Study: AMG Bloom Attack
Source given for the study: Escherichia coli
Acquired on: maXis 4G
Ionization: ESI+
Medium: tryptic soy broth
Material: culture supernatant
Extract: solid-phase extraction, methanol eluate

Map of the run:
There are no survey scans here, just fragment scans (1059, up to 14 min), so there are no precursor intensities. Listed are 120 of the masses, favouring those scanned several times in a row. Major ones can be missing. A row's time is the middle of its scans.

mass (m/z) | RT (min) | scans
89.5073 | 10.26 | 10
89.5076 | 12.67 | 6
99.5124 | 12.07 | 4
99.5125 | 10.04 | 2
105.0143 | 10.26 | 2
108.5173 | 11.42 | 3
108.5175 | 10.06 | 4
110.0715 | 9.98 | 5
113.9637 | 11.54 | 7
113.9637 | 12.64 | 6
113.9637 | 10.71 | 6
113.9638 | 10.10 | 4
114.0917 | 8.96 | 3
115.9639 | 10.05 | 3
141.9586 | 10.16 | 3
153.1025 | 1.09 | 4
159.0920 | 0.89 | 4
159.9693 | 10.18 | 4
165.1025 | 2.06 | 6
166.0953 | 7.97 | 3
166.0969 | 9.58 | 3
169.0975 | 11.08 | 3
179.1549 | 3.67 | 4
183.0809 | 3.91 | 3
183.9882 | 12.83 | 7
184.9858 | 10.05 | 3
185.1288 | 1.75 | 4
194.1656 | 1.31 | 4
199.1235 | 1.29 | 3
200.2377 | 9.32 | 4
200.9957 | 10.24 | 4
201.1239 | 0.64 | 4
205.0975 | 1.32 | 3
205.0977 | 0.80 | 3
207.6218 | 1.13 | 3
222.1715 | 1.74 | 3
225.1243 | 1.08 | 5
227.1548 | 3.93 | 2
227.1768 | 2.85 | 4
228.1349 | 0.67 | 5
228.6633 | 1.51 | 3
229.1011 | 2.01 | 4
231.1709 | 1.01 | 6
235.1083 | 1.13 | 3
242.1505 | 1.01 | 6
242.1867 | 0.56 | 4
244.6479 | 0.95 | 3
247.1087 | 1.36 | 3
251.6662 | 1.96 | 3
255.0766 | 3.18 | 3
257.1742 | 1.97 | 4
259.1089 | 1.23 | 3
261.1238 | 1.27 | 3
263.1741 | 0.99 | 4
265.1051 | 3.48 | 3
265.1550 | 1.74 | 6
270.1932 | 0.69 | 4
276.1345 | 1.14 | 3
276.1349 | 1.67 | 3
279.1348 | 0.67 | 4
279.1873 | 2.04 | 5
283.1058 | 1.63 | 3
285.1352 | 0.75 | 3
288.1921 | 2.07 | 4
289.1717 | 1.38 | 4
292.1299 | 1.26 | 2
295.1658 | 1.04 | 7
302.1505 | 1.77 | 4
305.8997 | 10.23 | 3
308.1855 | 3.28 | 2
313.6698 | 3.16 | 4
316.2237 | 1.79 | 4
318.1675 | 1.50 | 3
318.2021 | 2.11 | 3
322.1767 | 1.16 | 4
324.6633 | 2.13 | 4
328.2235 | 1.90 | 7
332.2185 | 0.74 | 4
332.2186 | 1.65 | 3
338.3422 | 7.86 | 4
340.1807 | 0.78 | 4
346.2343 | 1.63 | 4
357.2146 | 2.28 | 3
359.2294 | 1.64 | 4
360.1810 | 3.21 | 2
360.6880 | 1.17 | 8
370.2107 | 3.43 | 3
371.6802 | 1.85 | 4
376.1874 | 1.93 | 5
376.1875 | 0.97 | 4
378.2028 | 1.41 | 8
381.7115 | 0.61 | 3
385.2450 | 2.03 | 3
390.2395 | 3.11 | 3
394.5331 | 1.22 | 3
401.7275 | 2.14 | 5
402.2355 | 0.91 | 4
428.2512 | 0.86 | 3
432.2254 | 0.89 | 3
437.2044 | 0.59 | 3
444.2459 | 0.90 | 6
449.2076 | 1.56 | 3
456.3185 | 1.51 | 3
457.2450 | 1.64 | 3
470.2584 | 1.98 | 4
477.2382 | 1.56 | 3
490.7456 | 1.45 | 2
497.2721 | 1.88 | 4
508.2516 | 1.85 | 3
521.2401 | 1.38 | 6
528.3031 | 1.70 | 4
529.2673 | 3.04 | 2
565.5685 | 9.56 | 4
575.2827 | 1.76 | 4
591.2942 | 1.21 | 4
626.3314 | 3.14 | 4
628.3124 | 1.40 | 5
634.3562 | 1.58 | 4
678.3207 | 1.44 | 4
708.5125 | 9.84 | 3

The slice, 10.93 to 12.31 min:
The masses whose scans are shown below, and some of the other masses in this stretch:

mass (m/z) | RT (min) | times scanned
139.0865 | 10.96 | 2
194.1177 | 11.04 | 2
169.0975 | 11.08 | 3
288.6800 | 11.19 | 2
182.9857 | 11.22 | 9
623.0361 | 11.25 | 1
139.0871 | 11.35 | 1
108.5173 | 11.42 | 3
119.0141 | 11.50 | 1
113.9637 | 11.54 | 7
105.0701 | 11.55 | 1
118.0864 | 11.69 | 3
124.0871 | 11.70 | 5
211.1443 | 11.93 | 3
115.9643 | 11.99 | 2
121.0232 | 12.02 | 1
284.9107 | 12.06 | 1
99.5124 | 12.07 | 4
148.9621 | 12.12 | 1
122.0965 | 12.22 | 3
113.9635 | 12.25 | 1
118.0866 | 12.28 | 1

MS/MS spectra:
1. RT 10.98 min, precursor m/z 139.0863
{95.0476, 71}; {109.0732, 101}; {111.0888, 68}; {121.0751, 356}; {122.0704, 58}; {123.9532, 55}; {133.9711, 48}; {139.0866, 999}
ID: Ion C7H11N2O+, likely [M+H]+ of C7H10N2O; structure open. This scan alone may not settle the call.
Annotated peaks:
  m/z 95.0476 C6H7O+ loss of CH4N2
  m/z 121.0751 C7H9N2+ loss of H2O
  m/z 139.0866 C7H11N2O+ (precursor)

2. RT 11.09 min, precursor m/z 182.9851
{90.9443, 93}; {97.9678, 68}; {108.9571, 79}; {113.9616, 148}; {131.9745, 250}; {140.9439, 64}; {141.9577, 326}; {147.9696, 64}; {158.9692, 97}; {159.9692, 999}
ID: Reads as inorganic or metal-containing ion. This scan alone may not settle the call.

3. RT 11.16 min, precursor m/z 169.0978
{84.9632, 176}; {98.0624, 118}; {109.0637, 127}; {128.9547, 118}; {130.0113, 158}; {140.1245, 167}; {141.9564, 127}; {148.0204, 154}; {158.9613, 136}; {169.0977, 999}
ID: Best ion formula, uncertain: C8H13N2O2+. This scan alone may not settle the call.

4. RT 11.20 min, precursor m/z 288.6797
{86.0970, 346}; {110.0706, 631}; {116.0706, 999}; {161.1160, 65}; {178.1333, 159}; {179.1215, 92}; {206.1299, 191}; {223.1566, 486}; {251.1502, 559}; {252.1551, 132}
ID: Small ions: 86.0970 C5H12N+. No confident formula. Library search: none.

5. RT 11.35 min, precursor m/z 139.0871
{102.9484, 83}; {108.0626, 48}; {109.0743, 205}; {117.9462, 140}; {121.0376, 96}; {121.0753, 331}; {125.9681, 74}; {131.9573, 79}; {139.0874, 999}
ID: Best ion formula, uncertain: C7H11N2O+.
Annotated peaks:
  m/z 109.0743 C6H9N2+ loss of CH2O
  m/z 121.0753 C7H9N2+ loss of H2O
  m/z 139.0874 C7H11N2O+ (precursor)
Possible structures for C7H10N2O [M+H]+ (probability):
  0.42 (5-cyclopropyl-1H-imidazol-2-yl)methanol, OCc1ncc(C2CC2)[nH]1
  0.03 3-(2-methyl-1H-imidazol-5-yl)prop-2-en-1-ol, Cc1ncc(C=CCO)[nH]1
  0.55 other

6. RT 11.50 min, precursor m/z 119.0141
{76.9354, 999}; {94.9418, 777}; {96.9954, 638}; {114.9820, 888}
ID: Reads as inorganic or metal-containing ion.

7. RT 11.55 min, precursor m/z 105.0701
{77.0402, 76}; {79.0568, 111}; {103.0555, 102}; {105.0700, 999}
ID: Composition C8H9+; not identified further.

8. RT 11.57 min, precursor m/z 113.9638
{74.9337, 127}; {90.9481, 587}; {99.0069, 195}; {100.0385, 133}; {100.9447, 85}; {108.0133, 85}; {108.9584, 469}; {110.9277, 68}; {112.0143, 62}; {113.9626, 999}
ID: Reads as inorganic or metal-containing ion.

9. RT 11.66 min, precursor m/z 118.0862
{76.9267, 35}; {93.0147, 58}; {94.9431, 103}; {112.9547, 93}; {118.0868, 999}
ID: Best ion formula, uncertain: C5H12NO2+.

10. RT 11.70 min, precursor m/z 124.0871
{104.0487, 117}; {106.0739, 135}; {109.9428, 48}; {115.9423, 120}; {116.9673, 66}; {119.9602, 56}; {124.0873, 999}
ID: Best ion formula, uncertain: C6H10N3+. This scan alone may not settle the call.

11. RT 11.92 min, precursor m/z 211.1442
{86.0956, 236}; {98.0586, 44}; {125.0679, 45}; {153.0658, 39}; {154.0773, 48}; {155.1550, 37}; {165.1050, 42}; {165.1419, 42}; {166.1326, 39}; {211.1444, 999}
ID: Ion C11H19N2O2+, likely [M+H]+ of C11H18N2O2; structure open.

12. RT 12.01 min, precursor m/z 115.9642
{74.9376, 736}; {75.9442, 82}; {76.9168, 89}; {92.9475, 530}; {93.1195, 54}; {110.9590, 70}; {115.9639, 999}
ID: Reads as inorganic or metal-containing ion.

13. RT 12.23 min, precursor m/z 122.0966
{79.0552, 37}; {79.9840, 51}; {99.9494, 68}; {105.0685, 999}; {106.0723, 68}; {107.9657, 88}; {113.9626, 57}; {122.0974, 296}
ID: Composition C8H12N+; not identified further. Class: Benzene and substituted derivatives. This scan alone may not settle the call.
Annotated peaks:
  m/z 105.0685 C8H9+ loss of NH3
  m/z 122.0974 C8H12N+ (precursor)

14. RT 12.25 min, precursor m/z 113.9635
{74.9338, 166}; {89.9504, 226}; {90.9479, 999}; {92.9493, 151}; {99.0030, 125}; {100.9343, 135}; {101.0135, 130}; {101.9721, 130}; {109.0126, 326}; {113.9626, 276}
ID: Probably not a sample metabolite as such: iron adduct ion, FeC2H4NO+. This scan alone may not settle the call.

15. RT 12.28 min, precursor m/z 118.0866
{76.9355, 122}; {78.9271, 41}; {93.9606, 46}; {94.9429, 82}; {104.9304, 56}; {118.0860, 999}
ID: Best ion formula, uncertain: C5H12NO2+.

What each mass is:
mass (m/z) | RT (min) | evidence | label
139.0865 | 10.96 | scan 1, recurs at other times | probably C7H10N2O [M+H]+ (perhaps background, or a peak's tail)
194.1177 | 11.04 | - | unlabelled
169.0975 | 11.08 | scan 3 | tentatively C8H13N2O2+
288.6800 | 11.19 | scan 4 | unlabelled
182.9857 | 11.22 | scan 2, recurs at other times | probably an inorganic or metal-containing ion (perhaps background, or a peak's tail)
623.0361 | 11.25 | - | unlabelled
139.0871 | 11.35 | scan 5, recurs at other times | tentatively C7H11N2O+ (perhaps background, or a peak's tail)
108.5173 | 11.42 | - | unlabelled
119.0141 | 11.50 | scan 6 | probably an inorganic or metal-containing ion
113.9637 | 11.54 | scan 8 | probably an inorganic or metal-containing ion
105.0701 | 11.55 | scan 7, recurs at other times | probably C8H9+ (perhaps background, or a peak's tail)
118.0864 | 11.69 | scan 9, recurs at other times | tentatively C5H12NO2+ (perhaps background, or a peak's tail)
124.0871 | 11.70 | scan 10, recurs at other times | tentatively C6H10N3+ (perhaps background, or a peak's tail)
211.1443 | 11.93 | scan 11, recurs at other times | probably C11H18N2O2 [M+H]+ (perhaps background, or a peak's tail)
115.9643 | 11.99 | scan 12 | probably an inorganic or metal-containing ion
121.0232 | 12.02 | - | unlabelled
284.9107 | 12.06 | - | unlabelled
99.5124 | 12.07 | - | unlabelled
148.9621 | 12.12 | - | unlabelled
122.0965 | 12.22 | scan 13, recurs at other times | probably C8H12N+ (perhaps background, or a peak's tail)
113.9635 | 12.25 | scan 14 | probably an iron adduct ion
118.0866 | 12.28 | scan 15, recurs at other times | tentatively C5H12NO2+ (perhaps background, or a peak's tail)